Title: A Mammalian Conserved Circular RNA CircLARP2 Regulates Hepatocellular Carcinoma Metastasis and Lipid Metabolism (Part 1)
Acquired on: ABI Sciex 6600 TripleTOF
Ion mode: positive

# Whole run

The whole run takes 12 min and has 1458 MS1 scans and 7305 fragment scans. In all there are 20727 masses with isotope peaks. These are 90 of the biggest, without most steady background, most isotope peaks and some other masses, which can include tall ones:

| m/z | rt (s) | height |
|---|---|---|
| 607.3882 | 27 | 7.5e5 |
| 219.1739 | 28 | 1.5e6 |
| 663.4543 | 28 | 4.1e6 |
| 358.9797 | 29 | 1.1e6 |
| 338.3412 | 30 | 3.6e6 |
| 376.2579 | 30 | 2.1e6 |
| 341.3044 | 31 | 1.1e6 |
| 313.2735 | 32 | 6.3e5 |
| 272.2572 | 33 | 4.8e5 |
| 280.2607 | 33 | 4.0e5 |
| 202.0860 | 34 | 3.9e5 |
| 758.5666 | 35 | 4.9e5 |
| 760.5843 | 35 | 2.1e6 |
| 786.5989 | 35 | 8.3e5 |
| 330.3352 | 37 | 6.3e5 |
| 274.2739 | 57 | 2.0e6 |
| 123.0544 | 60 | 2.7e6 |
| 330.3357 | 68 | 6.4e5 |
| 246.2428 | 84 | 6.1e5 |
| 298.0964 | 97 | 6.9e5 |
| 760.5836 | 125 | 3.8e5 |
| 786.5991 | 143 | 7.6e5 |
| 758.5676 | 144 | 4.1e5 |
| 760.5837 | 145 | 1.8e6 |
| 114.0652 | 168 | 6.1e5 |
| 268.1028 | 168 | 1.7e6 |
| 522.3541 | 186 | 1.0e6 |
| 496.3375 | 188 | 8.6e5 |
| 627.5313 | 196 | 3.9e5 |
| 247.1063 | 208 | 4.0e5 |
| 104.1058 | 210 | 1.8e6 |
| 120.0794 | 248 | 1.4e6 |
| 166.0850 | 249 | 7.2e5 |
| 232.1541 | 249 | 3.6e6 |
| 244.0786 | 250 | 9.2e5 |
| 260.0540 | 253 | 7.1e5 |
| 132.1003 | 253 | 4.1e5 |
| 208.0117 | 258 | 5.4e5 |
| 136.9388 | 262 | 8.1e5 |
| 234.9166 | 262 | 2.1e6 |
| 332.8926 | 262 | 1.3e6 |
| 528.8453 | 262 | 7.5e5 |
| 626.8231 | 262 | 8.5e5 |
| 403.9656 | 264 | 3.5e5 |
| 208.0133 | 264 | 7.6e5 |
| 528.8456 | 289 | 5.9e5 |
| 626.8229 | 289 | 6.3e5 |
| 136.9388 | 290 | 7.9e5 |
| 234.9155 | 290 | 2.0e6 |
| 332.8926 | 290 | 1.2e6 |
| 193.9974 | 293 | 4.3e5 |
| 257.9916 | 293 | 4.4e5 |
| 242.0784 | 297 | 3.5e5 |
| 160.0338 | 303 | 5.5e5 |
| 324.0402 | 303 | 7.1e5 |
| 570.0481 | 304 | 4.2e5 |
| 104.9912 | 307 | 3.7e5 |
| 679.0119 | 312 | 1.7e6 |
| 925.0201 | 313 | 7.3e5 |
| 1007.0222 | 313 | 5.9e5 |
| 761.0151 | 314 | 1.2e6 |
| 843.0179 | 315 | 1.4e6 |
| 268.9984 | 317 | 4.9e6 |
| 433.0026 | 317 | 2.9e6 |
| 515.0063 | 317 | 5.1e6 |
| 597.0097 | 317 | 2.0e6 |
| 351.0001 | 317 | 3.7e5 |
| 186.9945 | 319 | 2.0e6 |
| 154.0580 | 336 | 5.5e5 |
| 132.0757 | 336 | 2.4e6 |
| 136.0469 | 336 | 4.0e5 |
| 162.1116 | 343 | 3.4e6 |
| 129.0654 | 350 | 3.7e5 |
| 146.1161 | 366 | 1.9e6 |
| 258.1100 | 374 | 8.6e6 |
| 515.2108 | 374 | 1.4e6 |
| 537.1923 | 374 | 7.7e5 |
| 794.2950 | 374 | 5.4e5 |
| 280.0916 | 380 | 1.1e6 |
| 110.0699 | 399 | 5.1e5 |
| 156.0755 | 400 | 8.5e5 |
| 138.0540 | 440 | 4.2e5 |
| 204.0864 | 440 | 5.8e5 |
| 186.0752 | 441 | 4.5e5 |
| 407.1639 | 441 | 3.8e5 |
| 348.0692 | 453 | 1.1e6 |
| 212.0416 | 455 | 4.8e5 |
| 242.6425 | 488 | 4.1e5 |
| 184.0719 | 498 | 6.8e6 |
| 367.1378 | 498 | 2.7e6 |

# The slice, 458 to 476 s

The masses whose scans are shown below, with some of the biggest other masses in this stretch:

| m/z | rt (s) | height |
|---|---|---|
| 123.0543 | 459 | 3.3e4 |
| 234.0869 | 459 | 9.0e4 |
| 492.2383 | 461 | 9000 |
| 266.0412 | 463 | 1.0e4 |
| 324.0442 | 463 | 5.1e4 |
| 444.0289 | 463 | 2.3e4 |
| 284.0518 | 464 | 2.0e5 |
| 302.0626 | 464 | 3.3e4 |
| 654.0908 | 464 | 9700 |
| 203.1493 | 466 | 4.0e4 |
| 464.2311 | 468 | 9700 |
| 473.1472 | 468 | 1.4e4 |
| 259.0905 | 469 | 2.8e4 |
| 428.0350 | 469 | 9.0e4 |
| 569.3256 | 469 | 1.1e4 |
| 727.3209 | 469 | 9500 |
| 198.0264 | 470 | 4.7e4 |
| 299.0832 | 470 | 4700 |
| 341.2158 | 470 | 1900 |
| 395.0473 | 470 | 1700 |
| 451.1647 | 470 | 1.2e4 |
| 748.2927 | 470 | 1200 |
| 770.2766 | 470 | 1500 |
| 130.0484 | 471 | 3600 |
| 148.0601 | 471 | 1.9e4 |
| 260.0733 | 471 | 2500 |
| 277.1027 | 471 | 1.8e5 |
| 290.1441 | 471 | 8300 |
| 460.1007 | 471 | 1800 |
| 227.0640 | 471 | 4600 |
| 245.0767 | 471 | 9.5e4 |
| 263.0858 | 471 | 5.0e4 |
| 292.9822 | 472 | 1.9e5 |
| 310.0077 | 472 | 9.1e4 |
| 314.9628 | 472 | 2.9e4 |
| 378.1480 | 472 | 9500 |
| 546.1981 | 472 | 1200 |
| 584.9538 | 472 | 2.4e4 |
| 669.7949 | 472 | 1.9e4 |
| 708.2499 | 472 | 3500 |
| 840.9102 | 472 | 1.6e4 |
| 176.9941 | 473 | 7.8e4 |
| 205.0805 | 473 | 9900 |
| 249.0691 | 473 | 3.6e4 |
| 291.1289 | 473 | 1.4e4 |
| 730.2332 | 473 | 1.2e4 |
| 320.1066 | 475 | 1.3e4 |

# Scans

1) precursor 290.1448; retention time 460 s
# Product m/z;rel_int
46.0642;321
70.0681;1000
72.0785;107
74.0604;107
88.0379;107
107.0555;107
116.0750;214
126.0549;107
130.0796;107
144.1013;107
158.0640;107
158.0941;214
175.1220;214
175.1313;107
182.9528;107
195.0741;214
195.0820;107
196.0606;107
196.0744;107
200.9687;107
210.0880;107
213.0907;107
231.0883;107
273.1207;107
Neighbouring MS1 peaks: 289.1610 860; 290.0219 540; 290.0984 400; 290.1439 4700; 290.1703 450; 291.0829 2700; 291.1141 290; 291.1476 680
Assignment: Low-mass fragments fit 88.0379 C3H6NO2+, 74.0604 C3H8NO+, 46.0642 C2H8N+.

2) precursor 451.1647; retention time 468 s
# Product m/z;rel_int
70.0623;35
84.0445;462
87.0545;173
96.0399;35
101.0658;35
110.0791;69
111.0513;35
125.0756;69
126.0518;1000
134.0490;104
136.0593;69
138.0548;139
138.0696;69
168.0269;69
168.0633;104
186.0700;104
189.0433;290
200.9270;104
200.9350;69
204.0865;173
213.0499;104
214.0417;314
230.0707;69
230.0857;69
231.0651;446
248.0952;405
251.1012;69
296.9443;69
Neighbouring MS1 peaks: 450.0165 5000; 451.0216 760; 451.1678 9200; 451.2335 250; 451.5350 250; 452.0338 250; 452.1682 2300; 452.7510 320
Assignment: Low-mass fragments fit 87.0545 C3H7N2O+, 84.0445 C4H6NO+.

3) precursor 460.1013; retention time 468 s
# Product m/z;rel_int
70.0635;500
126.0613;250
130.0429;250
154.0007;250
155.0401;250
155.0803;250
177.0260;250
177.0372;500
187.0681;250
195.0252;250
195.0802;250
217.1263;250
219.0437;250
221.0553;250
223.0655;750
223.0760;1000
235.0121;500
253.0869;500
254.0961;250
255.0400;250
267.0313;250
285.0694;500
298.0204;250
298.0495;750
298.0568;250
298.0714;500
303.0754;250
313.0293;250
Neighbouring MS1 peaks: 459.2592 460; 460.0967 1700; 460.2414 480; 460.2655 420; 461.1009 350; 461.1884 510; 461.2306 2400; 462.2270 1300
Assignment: Losses from the precursor: C6H10O5 to 298.0495. Ranked ion formulas (unconfirmed): C17H22N3O10S+ 0.20.

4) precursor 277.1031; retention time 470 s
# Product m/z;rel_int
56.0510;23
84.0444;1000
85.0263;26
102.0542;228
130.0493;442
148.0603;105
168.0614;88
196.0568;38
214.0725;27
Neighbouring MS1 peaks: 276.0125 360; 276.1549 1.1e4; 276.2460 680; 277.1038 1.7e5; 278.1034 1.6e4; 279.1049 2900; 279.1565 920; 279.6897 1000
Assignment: Ion formula C10H17N2O7+; adduct and structure open. Confidence 1.00.
Assigned peaks:
m/z 148.0603 C5H10NO4+
m/z 130.0493 C5H8NO3+
m/z 102.0542 C4H8NO2+
m/z 84.0444 C4H6NO+

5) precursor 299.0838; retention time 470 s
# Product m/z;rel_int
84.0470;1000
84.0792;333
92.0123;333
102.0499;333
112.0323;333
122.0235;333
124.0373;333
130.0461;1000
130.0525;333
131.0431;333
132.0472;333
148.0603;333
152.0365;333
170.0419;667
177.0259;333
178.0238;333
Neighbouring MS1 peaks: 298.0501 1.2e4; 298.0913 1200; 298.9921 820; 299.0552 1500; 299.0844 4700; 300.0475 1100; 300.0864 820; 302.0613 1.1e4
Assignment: Ion formula C10H16N2NaO7+; adduct and structure open. Confidence 0.98. Likely class: Carboxylic acids and derivatives. This ion alone may not settle the call.
Assigned peaks:
m/z 177.0259 C6H6N2NaO3+
m/z 170.0419 C5H9NNaO4+
m/z 148.0603 C5H10NO4+
m/z 131.0431 C2H8N2NaO3+
m/z 130.0461 C3H9NNaO3+
m/z 124.0373 C4H7NNaO2+
m/z 122.0235 C6H4NO2+
m/z 84.0792 C5H10N+

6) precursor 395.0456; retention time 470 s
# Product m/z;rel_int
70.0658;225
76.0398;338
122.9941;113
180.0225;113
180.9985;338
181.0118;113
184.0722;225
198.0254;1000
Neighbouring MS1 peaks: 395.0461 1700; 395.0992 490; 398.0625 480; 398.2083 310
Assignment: The ion at 198.0254 would be the monomer if this is a proton-bound dimer. Low-mass fragments fit 76.0398 C2H6NO2+, 70.0658 C4H8N+.

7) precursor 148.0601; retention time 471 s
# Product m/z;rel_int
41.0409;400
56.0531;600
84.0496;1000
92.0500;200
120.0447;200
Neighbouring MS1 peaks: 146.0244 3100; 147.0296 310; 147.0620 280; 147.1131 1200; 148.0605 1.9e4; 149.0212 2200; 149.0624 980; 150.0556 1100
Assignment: Comes out with scan 4, whose fragments include this mass, so it may be a piece broken off in the ion source. Without that clue: Ion formula probably C5H10NO4+. Much of the strong signal is not assigned to this ion.

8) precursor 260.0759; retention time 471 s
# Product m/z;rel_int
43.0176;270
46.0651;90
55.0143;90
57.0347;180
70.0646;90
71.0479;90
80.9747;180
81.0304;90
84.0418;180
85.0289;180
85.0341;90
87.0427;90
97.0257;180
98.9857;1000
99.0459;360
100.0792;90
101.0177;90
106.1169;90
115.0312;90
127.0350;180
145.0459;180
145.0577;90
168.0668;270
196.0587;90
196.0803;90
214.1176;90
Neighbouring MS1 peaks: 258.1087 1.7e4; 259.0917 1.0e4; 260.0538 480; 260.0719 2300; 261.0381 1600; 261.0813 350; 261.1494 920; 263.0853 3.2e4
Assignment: Ion formula C10H14NO7+; adduct and structure open. This ion alone may not settle the call. Much of the strong signal is not assigned to this ion.

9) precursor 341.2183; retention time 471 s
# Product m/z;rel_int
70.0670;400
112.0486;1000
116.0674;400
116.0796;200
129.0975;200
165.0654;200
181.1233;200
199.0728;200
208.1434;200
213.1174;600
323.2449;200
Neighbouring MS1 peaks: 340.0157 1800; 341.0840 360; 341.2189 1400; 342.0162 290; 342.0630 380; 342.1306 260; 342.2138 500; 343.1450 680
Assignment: Ion formula probably C16H29N4O4+. A better scan would help confirm this.

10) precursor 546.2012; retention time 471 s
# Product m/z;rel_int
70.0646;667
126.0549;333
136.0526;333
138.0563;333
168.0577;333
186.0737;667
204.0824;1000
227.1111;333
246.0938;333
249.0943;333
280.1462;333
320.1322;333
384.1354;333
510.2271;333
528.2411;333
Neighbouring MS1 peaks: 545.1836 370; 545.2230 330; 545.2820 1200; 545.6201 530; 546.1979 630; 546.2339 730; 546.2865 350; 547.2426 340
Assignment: Ion formula probably C20H36NO16+. The spectrum may be mixed.

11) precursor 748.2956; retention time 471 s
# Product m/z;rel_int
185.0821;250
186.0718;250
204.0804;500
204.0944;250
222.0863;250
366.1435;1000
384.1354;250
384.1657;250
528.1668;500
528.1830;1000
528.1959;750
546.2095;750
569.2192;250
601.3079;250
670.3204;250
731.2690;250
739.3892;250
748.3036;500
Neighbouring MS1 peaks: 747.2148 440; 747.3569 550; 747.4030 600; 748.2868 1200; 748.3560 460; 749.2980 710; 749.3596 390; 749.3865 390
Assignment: Ion formula probably C28H50N3O20+. Confidence 0.76. Likely class: Organooxygen compounds.
Assigned peaks:
m/z 748.3036 precursor
m/z 731.2690 C28H47N2O20+
m/z 601.3079 C26H49O15+
m/z 546.2095 C19H36N3O15+
m/z 528.1959 C20H34NO15+
m/z 528.1830 C15H34N3O17+
m/z 528.1668 C18H30N3O15+
m/z 384.1657 C18H26NO8+
m/z 366.1435 C20H20N3O4+
m/z 222.0863 C10H12N3O3+
m/z 204.0804 C15H10N+
m/z 186.0718 C3H12N3O6+
m/z 185.0821 C9H13O4+

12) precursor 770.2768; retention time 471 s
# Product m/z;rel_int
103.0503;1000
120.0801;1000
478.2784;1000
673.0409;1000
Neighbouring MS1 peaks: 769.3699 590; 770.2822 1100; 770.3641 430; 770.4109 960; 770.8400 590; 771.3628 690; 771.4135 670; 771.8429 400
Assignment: Ion formula probably C28H49N3NaO20+. This ion alone may not settle the call. Confidence 0.75. The spectrum may be mixed.
Assigned peaks:
m/z 120.0801 C8H10N+

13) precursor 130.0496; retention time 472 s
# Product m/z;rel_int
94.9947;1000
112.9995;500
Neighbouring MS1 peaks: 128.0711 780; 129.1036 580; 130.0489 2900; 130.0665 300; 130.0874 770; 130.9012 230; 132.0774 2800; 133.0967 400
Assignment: Elutes with scan 4, whose fragments include this mass, so it may be a piece formed before the scan. From this scan alone: Ion formula probably C5H8NO3+. This ion alone may not settle the call. Much of the strong signal is not assigned to this ion.

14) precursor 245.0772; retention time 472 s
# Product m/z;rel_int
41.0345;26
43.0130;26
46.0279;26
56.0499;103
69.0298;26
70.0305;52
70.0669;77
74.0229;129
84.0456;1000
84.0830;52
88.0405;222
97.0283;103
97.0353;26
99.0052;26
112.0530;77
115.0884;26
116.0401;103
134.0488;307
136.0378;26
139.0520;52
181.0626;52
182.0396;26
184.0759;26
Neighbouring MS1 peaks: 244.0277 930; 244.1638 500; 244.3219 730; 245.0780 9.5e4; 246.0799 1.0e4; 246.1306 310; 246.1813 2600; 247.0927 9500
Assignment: Ion formula probably C9H13N2O6+. Confidence 0.65.
Ranked candidates:
PyroGlu-Asp, O=C(O)CC(NC(=O)C1CCC(=O)N1)C(=O)O as [M+H]+: 17%
Glutamylaspartate, NC(CCC(=O)NC(CC(=O)O)C(=O)O)C(=O)O as [M+H-H2O]+: 4%
not listed: 79%
Assigned peaks:
m/z 97.0283 C5H5O2+
m/z 88.0405 C3H6NO2+
m/z 84.0456 C4H6NO+
m/z 74.0229 C2H4NO2+
m/z 56.0499 C3H6N+

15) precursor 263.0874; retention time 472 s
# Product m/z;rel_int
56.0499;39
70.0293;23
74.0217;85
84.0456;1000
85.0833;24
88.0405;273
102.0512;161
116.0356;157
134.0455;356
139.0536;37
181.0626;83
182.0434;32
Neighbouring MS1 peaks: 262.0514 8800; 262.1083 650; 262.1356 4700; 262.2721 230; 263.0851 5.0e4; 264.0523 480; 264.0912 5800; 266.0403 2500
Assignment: [M+H]+ of C9H14N2O7; a weak lead is NC(CCC(=O)O)C(=O)NC(CC(=O)O)C(=O)O or something close to it. Confidence 0.68.
Assigned peaks:
m/z 134.0455 C4H8NO4+
m/z 88.0405 C3H6NO2+
m/z 84.0456 C4H6NO+

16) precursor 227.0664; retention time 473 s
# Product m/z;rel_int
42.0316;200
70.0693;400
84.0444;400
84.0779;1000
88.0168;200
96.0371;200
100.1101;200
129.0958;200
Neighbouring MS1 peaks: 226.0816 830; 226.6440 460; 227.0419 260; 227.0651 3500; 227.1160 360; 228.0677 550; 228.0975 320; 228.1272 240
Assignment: Ion formula probably C9H11N2O5+. A better scan would help confirm this. Much of the strong signal is not assigned to this ion.

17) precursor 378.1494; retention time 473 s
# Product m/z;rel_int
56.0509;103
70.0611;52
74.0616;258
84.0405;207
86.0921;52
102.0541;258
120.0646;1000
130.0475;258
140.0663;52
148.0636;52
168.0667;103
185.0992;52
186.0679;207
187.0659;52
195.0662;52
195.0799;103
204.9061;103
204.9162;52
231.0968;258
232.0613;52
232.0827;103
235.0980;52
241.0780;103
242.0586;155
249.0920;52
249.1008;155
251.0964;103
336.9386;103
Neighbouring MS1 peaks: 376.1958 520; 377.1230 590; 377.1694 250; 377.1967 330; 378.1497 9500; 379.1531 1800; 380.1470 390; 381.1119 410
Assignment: C14H24N3O9+; most likely C14H23N3O9 as [M+H]+. No structure assigned. Confidence 0.78. Likely class: Carboxylic acids and derivatives.
Ranked candidates for C14H23N3O9 [M+H]+:
Glu-Glu-Thr, CC(O)C(NC(=O)C(CCC(=O)O)NC(=O)C(N)CCC(=O)O)C(=O)O: 29%
CC(O)C(NC(=O)CCC(NC(=O)CCC(N)C(=O)O)C(=O)O)C(=O)O: 5%
CC(O)C(NC(=O)C(CCC(=O)O)NC(=O)CCC(N)C(=O)O)C(=O)O (in silico): 4%
not listed: 62%
Assigned peaks:
m/z 235.0980 C13H15O4+
m/z 232.0827 C9H14NO6+
m/z 232.0613 C12H10NO4+
m/z 231.0968 C9H15N2O5+
m/z 195.0662 C10H11O4+
m/z 120.0646 C4H10NO3+
m/z 102.0541 C4H8NO2+

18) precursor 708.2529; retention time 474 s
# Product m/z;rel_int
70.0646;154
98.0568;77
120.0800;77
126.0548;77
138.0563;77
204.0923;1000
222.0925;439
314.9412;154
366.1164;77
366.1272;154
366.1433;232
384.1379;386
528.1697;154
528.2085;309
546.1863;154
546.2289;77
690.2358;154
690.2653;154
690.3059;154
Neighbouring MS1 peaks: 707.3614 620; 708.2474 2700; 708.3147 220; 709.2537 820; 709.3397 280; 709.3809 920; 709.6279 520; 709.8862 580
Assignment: Ion formula probably C26H46NO21+. This ion alone may not settle the call. Confidence 0.50. The spectrum may be mixed.
Assigned peaks:
m/z 546.1863 C16H36NO19+
m/z 528.1697 C23H30NO13+
m/z 366.1164 C17H20NO8+
m/z 222.0925 C15H12NO+
m/z 126.0548 C6H8NO2+
m/z 120.0800 C8H10N+
m/z 70.0646 C4H8N+

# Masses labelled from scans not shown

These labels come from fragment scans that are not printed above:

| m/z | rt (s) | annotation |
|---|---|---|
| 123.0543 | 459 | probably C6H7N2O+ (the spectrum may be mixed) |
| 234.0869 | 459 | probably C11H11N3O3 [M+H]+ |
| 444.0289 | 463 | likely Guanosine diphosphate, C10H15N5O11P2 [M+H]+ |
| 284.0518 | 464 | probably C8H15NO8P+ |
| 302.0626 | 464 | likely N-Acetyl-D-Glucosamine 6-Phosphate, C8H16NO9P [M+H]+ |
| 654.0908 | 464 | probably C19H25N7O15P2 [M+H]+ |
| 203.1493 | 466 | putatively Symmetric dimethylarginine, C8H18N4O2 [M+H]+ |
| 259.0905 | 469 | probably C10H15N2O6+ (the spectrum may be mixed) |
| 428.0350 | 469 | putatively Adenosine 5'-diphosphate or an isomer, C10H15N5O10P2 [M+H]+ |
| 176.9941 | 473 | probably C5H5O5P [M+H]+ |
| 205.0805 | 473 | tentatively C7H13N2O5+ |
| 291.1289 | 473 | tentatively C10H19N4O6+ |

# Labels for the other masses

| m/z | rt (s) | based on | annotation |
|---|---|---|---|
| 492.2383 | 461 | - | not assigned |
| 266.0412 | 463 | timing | probably [M+H-2H2O]+ of the molecule that gives 302.0626 (likely N-Acetyl-D-Glucosamine 6-Phosphate) |
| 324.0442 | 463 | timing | probably [M+Na]+ of the molecule that gives 302.0626 (likely N-Acetyl-D-Glucosamine 6-Phosphate) |
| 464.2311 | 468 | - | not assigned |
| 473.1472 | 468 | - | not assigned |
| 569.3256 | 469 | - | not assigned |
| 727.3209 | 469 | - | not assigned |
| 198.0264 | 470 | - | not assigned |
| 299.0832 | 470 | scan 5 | probably C10H16N2NaO7+ |
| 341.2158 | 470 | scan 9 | tentatively C16H29N4O4+ |
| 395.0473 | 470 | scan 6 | not assigned |
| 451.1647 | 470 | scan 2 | not assigned |
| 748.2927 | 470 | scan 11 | tentatively C28H50N3O20+ |
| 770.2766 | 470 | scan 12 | tentatively C28H49N3NaO20+ (the spectrum may be mixed) |
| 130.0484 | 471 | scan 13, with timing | C5H8NO3+, probably an in-source fragment of the molecule that gives 277.1027 (C10H17N2O7+) |
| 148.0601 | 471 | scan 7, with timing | C5H10NO4+, probably an in-source fragment of the molecule that gives 277.1027 (C10H17N2O7+) |
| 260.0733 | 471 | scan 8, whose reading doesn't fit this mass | not assigned |
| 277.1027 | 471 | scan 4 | C10H17N2O7+ |
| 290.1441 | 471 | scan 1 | not assigned |
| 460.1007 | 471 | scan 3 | not assigned |
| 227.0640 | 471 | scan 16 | tentatively C9H11N2O5+ (the spectrum may be mixed) |
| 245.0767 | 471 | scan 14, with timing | probably [M+H-H2O]+ of the molecule that gives 263.0858 (tentatively NC(CCC(=O)O)C(=O)NC(CC(=O)O)C(=O)O or an isomer) |
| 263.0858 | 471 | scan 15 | tentatively NC(CCC(=O)O)C(=O)NC(CC(=O)O)C(=O)O or an isomer, C9H14N2O7 [M+H]+ |
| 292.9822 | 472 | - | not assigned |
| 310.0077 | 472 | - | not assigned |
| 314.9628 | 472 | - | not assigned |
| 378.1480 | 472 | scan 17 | probably C14H23N3O9 [M+H]+ |
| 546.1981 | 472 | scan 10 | tentatively C20H36NO16+ (the spectrum may be mixed) |
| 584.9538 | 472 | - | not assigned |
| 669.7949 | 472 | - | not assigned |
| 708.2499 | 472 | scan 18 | tentatively C26H46NO21+ (the spectrum may be mixed) |
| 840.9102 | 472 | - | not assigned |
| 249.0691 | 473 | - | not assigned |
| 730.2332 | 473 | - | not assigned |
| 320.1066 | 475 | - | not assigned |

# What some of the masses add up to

- At 464 s, 3 masses probably come from one molecule, likely N-Acetyl-D-Glucosamine 6-Phosphate (C8H16NO9P): 302.0626 [M+H]+, 324.0442 [M+Na]+ and 266.0412 [M+H-2H2O]+.
- At 471 s, 2 masses probably come from one molecule, tentatively NC(CCC(=O)O)C(=O)NC(CC(=O)O)C(=O)O or an isomer (C9H14N2O7): 263.0858 [M+H]+ and 245.0767 [M+H-H2O]+.